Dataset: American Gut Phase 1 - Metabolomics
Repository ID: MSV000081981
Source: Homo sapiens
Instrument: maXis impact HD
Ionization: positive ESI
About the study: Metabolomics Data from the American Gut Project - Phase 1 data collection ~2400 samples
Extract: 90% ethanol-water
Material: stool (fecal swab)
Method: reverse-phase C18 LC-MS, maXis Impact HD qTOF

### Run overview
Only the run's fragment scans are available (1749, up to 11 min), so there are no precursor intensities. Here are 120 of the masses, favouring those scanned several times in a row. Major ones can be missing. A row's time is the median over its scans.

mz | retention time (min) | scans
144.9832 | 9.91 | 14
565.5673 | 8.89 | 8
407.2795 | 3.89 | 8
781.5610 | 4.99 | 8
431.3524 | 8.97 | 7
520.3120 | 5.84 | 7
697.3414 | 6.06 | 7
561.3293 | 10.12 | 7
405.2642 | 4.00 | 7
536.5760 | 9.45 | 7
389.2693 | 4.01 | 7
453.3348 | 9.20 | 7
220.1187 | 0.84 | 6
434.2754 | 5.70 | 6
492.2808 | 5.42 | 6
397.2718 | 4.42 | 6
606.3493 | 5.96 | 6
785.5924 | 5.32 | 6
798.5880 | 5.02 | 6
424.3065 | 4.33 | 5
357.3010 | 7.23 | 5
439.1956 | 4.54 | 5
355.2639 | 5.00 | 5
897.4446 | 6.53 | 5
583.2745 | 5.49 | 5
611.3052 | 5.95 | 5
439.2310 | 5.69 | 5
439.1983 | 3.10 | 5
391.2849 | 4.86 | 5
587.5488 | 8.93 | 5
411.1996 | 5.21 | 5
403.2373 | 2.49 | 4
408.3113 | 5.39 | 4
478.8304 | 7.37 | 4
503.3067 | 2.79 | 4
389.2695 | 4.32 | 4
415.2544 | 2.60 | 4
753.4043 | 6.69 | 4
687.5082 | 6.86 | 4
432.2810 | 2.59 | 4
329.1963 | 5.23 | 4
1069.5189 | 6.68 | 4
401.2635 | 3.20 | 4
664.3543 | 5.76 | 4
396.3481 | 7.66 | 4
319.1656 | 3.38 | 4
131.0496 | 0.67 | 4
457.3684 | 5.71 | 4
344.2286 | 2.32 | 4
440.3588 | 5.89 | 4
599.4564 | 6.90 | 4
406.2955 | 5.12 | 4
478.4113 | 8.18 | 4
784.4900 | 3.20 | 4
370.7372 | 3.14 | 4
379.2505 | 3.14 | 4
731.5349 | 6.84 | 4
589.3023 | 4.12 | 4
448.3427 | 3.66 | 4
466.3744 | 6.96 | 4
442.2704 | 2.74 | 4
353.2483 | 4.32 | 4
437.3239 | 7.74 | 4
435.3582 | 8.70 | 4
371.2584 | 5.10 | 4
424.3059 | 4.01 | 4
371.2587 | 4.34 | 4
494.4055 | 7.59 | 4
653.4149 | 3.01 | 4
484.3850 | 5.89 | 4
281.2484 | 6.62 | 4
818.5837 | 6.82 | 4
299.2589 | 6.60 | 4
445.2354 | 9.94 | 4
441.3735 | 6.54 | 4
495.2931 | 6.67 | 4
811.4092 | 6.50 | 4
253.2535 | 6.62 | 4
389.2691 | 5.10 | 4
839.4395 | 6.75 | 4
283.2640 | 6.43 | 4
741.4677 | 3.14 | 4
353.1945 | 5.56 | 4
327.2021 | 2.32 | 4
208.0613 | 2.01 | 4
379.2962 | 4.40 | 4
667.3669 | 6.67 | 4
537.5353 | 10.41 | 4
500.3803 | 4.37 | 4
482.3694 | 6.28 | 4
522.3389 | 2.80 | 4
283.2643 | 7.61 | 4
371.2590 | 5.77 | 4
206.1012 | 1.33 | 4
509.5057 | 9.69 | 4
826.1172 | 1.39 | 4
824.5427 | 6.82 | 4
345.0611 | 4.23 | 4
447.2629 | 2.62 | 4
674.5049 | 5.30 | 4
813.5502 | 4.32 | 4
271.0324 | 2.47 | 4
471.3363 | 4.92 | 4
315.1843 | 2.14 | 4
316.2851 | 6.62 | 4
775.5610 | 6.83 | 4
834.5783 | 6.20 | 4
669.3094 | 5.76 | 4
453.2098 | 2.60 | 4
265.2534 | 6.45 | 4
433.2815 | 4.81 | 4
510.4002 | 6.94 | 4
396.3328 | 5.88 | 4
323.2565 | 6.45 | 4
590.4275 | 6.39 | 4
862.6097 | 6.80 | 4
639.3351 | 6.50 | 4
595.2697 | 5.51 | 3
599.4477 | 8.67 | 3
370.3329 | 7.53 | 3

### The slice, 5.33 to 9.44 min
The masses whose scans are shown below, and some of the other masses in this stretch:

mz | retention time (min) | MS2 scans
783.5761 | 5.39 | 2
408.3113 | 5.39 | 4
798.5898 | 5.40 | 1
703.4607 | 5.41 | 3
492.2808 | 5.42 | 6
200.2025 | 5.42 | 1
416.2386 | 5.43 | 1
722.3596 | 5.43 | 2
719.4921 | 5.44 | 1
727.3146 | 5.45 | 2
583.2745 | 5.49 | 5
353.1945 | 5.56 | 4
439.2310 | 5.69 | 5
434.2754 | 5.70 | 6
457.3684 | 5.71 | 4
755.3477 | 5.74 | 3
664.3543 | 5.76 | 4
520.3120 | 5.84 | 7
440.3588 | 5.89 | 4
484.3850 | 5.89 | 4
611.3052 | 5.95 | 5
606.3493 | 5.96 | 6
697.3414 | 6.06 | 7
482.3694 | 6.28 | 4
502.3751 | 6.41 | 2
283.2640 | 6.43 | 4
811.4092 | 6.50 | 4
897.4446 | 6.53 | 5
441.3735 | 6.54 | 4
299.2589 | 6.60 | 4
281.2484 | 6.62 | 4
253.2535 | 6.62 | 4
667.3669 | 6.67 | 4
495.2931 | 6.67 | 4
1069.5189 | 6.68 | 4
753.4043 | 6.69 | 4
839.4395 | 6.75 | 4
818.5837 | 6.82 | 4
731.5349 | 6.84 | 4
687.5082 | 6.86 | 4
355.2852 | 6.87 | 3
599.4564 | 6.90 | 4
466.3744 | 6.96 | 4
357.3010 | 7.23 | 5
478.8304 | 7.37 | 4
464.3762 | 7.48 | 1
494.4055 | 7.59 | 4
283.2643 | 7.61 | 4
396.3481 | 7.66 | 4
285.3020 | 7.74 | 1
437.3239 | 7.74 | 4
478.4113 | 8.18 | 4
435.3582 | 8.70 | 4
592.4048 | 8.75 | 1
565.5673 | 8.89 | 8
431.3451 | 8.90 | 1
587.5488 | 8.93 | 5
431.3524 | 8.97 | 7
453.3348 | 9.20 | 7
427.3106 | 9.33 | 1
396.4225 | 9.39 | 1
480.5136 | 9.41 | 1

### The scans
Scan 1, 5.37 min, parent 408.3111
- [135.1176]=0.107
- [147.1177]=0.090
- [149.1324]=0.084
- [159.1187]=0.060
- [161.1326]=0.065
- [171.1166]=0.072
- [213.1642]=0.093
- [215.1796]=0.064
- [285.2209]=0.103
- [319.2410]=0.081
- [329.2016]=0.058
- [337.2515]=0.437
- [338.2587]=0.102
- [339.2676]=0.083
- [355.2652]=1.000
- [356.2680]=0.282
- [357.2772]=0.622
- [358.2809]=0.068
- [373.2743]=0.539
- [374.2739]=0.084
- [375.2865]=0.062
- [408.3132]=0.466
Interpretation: [M+NH4]+ of C24H38O4; a weak lead is 7alpha-hydroxy-3-oxo-5beta-cholan-24-oate, CC(CCC(=O)O)C1CCC2C3C(O)CC4CC(=O)CCC4(C)C3CCC12C or something close to it.
Structure candidates for C24H38O4 [M+NH4]+, most likely first:
- 7alpha-hydroxy-3-oxo-5beta-cholan-24-oate, CC(CCC(=O)O)C1CCC2C3C(O)CC4CC(=O)CCC4(C)C3CCC12C (0.41)
- 12alpha-hydroxy-3-oxo-5beta-cholan-24-oate, CC(CCC(=O)O)C1CCC2C3CCC4CC(=O)CCC4(C)C3CC(O)C12C (0.24)
- 3beta-Hydroxy-11-oxo-5beta-cholan-24-oic Acid, CC(CCC(=O)O)C1CCC2C3CCC4CC(O)CCC4(C)C3C(=O)CC12C (0.06)
- CC(CCC(=O)O)C1CCC2C3CC(=O)C4CC(O)CCC4(C)C3CCC12C (0.05)
- not listed (0.24)
Annotated peaks:
- 135.1176: C10H15+
- 147.1177: C11H15+
- 149.1324: C11H17+
- 161.1326: C12H17+
- 171.1166: C13H15+
- 213.1642: C16H21+
- 215.1796: C16H23+
- 319.2410: C24H31+
- 337.2515: C24H33O+
- 355.2652: C24H35O2+
- 373.2743: C24H37O3+
- 408.3132: precursor

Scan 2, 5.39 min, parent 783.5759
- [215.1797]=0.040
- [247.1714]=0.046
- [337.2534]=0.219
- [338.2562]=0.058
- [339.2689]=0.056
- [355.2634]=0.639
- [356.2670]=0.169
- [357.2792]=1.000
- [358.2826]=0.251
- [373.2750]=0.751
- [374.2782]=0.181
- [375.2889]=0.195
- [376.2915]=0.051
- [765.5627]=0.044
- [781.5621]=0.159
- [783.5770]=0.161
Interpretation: [M+H]+ of C48H78O8; a weak lead is CC(CCC(=O)O)C1CCC2C3C(O)CC4CC(OC(=O)CCC(C)C5CCC6C7C(O)CC8CC(O)CCC8(C)C7CC(O)C56C)CCC4(C)C3CCC12C or something close to it.
Structure candidates for C48H78O8 [M+H]+, most likely first:
- CC(CCC(=O)O)C1CCC2C3C(O)CC4CC(OC(=O)CCC(C)C5CCC6C7C(O)CC8CC(O)CCC8(C)C7CC(O)C56C)CCC4(C)C3CCC12C (0.38)
- CC(CCC(=O)OC1CCC2(C)C(C1)CC(O)C1C2CC(O)C2(C)C(C(C)CCC(=O)O)CCC12)C1CCC2C3CCC4CC(O)CCC4(C)C3CC(O)C12C (0.10)
- CC(CCC(=O)OC1CCC2(C)C(C1)CC(O)C1C2CC(O)C2(C)C(C(C)CCC(=O)O)CCC12)C1CCC2C3C(O)CC4CC(O)CCC4(C)C3CCC12C (0.07)
- not listed (0.45)
Annotated peaks:
- 215.1797: C16H23+
- 247.1714: C16H23O2+
- 337.2534: C24H33O+
- 339.2689: C24H35O+
- 355.2634: C24H35O2+
- 357.2792: C24H37O2+
- 373.2750: C24H37O3+
- 375.2889: C24H39O3+
- 783.5770: precursor

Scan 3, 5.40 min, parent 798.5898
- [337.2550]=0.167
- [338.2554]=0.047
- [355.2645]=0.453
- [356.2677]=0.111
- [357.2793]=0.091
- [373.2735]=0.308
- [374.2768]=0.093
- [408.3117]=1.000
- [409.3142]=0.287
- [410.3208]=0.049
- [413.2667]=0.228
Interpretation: Appears at about the same time as scan 1, and together they fit one molecule, C24H38O4, as [M+NH4]+ there and [2M+NH4]+ here. That would make the ion C48H80NO8+.
Annotated peaks:
- 337.2550: C24H33O+
- 355.2645: C24H35O2+
- 357.2793: C24H37O2+
- 373.2735: C24H37O3+
- 408.3117: C24H42NO4+

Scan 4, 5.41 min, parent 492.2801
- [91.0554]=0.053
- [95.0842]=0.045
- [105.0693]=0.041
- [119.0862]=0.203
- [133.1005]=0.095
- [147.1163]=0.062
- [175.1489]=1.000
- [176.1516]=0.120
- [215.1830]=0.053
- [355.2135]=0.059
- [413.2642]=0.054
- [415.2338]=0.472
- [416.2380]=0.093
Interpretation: C23H42NO10+; most likely C23H38O10 as [M+NH4]+. No structure assigned.
Structure candidates for C23H38O10 [M+NH4]+, most likely first:
- (4,6,7,9-tetraacetyloxy-5-propyldecan-2-yl) acetate, CCCC(C(CC(C)OC(C)=O)OC(C)=O)C(OC(C)=O)C(CC(C)OC(C)=O)OC(C)=O (0.09)
- CCCC(CC(CC(CC(CC(C)OC(C)=O)OC(C)=O)OC(C)=O)OC(C)=O)OC(C)=O (in silico) (0.05)
- not listed (0.86)
Annotated peaks:
- 91.0554: C7H7+
- 105.0693: C8H9+
- 119.0862: C9H11+
- 133.1005: C10H13+
- 147.1163: C11H15+
- 175.1489: C13H19+
- 355.2135: C19H31O6+
- 415.2338: C21H35O8+

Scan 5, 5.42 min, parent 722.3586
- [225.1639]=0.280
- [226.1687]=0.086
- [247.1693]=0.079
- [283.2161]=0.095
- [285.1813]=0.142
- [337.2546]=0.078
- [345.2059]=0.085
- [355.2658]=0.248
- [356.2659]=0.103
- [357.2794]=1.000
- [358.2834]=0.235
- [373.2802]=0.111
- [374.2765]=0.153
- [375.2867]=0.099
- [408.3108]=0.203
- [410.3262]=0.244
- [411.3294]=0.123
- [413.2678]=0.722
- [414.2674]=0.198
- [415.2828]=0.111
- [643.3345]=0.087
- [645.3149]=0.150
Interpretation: Tentative composition C33H56NO16+. This ion alone may not settle the call.
Annotated peaks:
- 225.1639: C17H21+
- 247.1693: C16H23O2+
- 337.2546: C24H33O+
- 345.2059: C21H29O4+
- 355.2658: C24H35O2+
- 357.2794: C24H37O2+
- 408.3108: C24H42NO4+
- 410.3262: C24H44NO4+
- 411.3294: C28H43O2+
- 415.2828: C26H39O4+
- 643.3345: C32H51O13+
- 645.3149: C31H49O14+

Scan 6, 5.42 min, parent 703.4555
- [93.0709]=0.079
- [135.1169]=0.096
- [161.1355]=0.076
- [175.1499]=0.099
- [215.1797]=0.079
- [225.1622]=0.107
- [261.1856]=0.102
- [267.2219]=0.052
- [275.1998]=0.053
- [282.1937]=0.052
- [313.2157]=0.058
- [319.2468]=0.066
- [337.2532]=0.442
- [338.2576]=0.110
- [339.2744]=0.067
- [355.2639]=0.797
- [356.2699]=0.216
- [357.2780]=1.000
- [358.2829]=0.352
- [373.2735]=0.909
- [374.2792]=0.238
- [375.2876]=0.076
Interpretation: Small ions: 135.1169 C10H15+, 93.0709 C7H9+.

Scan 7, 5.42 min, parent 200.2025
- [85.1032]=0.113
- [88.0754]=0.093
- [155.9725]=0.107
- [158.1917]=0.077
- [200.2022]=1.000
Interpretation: Composition C12H26NO+; not identified further. This scan alone may not settle the call.

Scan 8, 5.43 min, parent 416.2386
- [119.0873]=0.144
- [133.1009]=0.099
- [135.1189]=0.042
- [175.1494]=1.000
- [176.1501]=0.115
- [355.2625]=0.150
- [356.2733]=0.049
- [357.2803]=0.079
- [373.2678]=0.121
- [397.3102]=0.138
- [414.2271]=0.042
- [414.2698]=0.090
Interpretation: Tentative composition C23H34N3O2S+.
Structure candidates for C23H33N3O2S [M+H]+, most likely first:
- Cc1cc(C(C)(C)C)cc(C)c1CN1CCN(c2ccc(S(N)(=O)=O)cc2)CC1 (0.31)
- not listed (0.69)
Annotated peaks:
- 133.1009: C10H13+
- 175.1494: C13H19+
- 355.2625: C22H33N3O+•

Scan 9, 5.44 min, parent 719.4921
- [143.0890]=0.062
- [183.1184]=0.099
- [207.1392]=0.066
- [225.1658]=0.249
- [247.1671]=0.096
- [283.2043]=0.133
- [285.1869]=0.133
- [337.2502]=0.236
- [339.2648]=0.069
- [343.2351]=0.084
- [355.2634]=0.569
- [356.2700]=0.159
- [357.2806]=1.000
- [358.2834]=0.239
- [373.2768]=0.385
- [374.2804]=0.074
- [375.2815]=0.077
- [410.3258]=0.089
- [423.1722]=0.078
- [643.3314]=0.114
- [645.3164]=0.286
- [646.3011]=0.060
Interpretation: Tentative composition C36H72NaO12+. This ion alone may not settle the call.
Annotated peaks:
- 183.1184: C14H15+
- 207.1392: C13H19O2+
- 225.1658: C17H21+
- 285.1869: C19H25O2+
- 357.2806: C24H37O2+
- 373.2768: C24H37O3+

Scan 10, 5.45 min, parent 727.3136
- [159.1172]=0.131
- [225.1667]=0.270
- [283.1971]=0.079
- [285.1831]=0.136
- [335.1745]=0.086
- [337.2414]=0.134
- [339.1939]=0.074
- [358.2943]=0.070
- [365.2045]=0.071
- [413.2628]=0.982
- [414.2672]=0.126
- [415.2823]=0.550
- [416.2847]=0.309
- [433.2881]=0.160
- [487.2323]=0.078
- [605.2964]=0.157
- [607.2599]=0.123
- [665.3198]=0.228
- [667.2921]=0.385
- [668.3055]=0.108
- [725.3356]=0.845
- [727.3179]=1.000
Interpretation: Tentative composition C33H52NaO16+. This scan alone may not settle the call.

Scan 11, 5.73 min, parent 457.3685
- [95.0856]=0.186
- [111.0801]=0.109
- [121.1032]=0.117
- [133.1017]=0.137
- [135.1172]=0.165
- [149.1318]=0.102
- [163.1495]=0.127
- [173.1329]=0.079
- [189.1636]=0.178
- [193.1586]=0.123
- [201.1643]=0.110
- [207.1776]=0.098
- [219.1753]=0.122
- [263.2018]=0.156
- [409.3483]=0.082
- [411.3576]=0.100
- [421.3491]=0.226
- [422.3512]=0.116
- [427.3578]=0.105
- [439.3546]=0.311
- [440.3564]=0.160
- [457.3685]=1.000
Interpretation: C30H49O3+; most likely C30H48O3 as [M+H]+. No structure assigned. Class: Prenol lipids.
Structure candidates for C30H48O3 [M+H]+, most likely first:
- CC1C(=O)CCC2C1(C)CCC1C2(C)CCC2(C)C3CC(C)(CO)CCC3(C=O)CCC12C (0.04)
- CC1(C)CCC23CCC4(C)C(CCC5C6(C)CC(=O)C(O)C(C)(C)C6CCC54C)C2C1OC3 (0.03)
- CC1C(=O)CCC2C1(C)CCC1C2(C)CCC2(C)C3CC4(C)CCC3(CCC12C)C(O)OC4 (0.03)
- not listed (0.90)
Annotated peaks:
- 95.0856: C7H11+
- 111.0801: C7H11O+
- 133.1017: C10H13+
- 135.1172: C10H15+
- 149.1318: C11H17+
- 163.1495: C12H19+
- 173.1329: C13H17+
- 189.1636: C14H21+
- 193.1586: C13H21O+
- 201.1643: C15H21+
- 219.1753: C15H23O+
- 263.2018: C17H27O2+
- 409.3483: C29H45O+
- 421.3491: C30H45O+
- 427.3578: C29H47O2+
- 457.3685: precursor

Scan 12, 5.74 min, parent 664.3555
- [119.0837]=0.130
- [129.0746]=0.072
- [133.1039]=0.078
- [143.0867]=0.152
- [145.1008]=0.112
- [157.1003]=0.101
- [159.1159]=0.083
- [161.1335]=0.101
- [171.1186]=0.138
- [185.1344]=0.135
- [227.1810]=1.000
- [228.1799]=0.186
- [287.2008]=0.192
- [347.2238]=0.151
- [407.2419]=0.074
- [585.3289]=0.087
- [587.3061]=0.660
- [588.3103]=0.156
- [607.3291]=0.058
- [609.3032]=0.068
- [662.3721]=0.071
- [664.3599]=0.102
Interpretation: Tentative composition C31H54NO14+. This ion alone may not settle the call.
Annotated peaks:
- 143.0867: C11H11+
- 145.1008: C11H13+
- 161.1335: C12H17+
- 227.1810: C17H23+
- 287.2008: C19H27O2+
- 347.2238: C21H31O4+
- 407.2419: C23H35O6+
- 585.3289: C30H49O11+
- 587.3061: C29H47O12+
- 664.3599: precursor

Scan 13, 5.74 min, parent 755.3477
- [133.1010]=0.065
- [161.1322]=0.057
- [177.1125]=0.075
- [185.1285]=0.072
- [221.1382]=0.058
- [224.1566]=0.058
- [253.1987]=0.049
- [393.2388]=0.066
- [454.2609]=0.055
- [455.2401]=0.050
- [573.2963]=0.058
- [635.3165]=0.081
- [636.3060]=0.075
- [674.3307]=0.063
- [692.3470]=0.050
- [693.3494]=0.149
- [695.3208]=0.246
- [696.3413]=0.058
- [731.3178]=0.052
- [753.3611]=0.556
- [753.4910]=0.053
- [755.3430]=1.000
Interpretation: Tentative composition C35H56NaO16+. This ion alone may not settle the call.

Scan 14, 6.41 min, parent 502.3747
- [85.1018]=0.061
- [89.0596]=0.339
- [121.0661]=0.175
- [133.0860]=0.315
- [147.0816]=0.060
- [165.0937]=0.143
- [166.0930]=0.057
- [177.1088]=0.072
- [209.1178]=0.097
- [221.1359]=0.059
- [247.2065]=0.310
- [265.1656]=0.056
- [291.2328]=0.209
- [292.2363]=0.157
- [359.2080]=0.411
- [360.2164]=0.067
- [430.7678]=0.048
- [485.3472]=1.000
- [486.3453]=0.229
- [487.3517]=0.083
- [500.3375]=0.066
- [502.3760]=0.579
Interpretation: Composition C27H52NO7+; not identified further.
Annotated peaks:
- 85.1018: C6H13+
- 147.0816: C10H11O+
- 209.1178: C12H17O3+
- 247.2065: C17H27O+
- 265.1656: C12H25O6+
- 359.2080: C18H31O7+
- 485.3472: C27H49O7+
- 486.3453: C26H48NO7+
- 502.3760: precursor

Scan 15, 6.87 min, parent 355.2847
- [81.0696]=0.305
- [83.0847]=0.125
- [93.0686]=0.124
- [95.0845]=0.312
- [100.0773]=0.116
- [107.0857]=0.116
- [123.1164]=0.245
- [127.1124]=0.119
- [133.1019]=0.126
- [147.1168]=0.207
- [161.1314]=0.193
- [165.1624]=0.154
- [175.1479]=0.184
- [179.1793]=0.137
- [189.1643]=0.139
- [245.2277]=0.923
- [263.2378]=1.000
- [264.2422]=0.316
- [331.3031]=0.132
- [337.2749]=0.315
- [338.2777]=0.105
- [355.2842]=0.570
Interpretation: C21H39O4+; most likely C21H38O4 as [M+H]+. No structure assigned. Class: Fatty Acyls.
Annotated peaks:
- 81.0696: C6H9+
- 83.0847: C6H11+
- 107.0857: C8H11+
- 123.1164: C9H15+
- 127.1124: C8H15O+
- 133.1019: C10H13+
- 147.1168: C11H15+
- 175.1479: C13H19+
- 179.1793: C13H23+
- 189.1643: C14H21+
- 245.2277: C18H29+
- 263.2378: C18H31O+
- 337.2749: C21H37O3+
- 355.2842: precursor

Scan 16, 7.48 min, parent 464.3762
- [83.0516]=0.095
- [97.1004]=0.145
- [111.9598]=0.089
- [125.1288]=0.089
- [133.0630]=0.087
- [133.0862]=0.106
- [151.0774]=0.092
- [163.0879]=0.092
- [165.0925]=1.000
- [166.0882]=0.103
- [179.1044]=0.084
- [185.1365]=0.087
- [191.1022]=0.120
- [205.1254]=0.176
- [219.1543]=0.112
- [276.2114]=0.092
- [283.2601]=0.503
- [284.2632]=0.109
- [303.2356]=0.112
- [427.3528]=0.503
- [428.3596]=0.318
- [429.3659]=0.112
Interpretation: Small ions: 165.0925 C10H13O2+, 97.1004 C7H13+.

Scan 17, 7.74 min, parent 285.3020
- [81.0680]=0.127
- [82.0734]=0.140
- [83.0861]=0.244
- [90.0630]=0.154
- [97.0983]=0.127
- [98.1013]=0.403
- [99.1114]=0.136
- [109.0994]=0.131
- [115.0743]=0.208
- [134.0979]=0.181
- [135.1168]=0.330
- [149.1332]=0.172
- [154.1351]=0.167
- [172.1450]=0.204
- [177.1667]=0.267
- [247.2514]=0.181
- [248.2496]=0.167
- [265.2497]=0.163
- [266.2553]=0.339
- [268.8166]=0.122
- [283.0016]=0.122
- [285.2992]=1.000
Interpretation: Small ions: 83.0861 C6H11+.

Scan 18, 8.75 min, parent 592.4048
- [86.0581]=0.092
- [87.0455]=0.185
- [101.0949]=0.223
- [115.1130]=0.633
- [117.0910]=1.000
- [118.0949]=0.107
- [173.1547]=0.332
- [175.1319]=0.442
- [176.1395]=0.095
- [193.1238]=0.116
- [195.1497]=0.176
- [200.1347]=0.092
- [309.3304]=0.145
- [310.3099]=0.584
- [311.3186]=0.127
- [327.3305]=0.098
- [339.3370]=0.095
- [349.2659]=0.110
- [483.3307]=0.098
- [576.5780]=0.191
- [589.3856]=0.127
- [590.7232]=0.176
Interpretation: Small ions: 173.1547 C10H21O2+, 115.1130 C7H15O+.

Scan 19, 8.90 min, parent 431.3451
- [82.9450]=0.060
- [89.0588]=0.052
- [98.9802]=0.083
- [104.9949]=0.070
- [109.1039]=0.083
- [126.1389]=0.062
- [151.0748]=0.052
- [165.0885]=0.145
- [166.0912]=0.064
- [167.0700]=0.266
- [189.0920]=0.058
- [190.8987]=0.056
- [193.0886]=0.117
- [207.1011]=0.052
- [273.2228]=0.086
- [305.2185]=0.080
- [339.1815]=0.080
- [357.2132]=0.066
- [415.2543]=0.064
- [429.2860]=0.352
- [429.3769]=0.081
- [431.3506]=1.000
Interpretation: No confident match or formula.

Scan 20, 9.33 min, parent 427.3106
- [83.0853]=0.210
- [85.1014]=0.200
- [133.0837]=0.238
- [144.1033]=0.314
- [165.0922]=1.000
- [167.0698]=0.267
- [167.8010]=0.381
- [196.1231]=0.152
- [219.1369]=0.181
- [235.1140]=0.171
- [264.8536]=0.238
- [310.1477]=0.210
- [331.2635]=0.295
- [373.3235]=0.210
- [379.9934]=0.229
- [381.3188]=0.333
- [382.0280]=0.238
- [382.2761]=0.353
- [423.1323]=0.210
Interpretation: Small ions: 165.0922 C10H13O2+, 144.1033 C7H14NO2+, 85.1014 C6H13+, 83.0853 C6H11+.

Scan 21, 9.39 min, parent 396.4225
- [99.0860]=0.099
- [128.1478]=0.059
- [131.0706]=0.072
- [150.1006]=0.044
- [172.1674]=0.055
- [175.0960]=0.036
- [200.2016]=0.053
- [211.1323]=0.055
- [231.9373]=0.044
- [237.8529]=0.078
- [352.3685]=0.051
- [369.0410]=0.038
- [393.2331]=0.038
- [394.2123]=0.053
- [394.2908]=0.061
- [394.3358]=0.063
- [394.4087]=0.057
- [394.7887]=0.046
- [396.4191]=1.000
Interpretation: Tentative composition C26H54NO+. This scan alone may not settle the call.

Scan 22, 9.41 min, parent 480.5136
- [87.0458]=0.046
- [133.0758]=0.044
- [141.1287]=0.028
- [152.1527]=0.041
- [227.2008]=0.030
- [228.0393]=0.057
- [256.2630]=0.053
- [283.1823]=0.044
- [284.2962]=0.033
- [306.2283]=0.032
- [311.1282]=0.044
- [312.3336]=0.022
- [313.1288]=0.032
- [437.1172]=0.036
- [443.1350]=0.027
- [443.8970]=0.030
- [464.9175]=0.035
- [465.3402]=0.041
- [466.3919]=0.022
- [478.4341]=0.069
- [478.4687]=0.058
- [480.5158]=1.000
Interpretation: Tentative composition C32H66NO+. This scan alone may not settle the call.

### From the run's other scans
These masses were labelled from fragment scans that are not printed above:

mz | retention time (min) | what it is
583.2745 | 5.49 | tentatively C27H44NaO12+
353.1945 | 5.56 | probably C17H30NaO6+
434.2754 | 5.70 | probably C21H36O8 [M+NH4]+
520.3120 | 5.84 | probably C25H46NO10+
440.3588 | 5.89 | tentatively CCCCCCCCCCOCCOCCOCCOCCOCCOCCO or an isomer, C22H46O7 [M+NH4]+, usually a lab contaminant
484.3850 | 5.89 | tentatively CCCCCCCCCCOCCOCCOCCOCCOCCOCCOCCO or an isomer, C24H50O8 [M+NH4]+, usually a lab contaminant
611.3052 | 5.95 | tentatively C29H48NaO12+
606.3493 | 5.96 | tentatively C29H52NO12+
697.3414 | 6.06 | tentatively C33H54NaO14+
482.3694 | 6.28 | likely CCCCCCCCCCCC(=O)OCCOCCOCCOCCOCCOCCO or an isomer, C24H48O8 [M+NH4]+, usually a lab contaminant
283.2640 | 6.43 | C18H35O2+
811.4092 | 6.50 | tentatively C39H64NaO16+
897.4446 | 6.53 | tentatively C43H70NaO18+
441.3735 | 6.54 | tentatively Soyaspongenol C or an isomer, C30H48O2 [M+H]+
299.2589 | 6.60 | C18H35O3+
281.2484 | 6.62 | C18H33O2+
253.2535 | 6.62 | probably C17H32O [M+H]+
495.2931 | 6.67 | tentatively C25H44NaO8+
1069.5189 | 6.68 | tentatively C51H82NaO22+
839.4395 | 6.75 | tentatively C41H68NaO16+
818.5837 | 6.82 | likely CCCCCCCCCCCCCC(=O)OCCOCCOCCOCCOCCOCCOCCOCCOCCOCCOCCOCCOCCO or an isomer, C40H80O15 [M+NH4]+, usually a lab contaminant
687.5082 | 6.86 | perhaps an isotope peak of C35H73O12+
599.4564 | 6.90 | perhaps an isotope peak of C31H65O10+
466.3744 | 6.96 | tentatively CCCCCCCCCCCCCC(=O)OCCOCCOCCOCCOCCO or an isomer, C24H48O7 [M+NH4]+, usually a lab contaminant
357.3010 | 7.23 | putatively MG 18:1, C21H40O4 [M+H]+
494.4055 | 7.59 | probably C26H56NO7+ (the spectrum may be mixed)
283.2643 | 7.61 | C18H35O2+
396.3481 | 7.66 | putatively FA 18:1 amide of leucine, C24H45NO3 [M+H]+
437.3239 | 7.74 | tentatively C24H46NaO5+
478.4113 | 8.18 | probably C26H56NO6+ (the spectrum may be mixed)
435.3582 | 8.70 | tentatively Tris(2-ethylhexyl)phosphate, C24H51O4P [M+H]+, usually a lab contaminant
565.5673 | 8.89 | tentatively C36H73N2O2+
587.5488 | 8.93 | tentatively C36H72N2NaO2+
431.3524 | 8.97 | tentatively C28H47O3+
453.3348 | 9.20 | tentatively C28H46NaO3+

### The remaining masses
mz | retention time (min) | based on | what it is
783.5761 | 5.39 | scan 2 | tentatively CC(CCC(=O)O)C1CCC2C3C(O)CC4CC(OC(=O)CCC(C)C5CCC6C7C(O)CC8CC(O)CCC8(C)C7CC(O)C56C)CCC4(C)C3CCC12C or an isomer, C48H78O8 [M+H]+
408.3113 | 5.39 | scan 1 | tentatively 7alpha-hydroxy-3-oxo-5beta-cholan-24-oate or an isomer, C24H38O4 [M+NH4]+
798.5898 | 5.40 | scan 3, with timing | probably [2M+NH4]+ of the molecule that gives 408.3113 (tentatively 7alpha-hydroxy-3-oxo-5beta-cholan-24-oate or an isomer)
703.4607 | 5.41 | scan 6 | no label
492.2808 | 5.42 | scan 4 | probably C23H38O10 [M+NH4]+
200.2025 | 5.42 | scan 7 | probably C12H26NO+
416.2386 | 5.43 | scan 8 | tentatively C23H34N3O2S+
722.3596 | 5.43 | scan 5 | tentatively C33H56NO16+
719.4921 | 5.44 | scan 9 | tentatively C36H72NaO12+
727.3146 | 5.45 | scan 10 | tentatively C33H52NaO16+
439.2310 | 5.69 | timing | probably [M+Na]+ of the molecule that gives 434.2754 (C21H36O8)
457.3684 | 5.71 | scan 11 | probably C30H48O3 [M+H]+
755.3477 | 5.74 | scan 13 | tentatively C35H56NaO16+
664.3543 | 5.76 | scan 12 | tentatively C31H54NO14+
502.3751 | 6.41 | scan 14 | C27H52NO7+, in a PEG-type series, so probably a contaminant
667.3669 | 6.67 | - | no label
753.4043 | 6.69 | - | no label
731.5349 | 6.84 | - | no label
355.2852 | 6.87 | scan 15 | probably C21H38O4 [M+H]+
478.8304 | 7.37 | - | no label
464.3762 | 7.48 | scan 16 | no label
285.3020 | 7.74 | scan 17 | no label
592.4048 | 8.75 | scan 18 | no label
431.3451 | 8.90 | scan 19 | no label
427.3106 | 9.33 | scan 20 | no label
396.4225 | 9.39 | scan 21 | tentatively C26H54NO+
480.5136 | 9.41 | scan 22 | tentatively C32H66NO+

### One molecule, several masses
- At 5.39 min, 2 masses probably come from one molecule, tentatively 7alpha-hydroxy-3-oxo-5beta-cholan-24-oate or an isomer (C24H38O4): 408.3113 [M+NH4]+ and 798.5898 [2M+NH4]+.
- At 5.70 min, 2 masses probably come from one molecule, C21H36O8: 434.2754 [M+NH4]+ and 439.2310 [M+Na]+.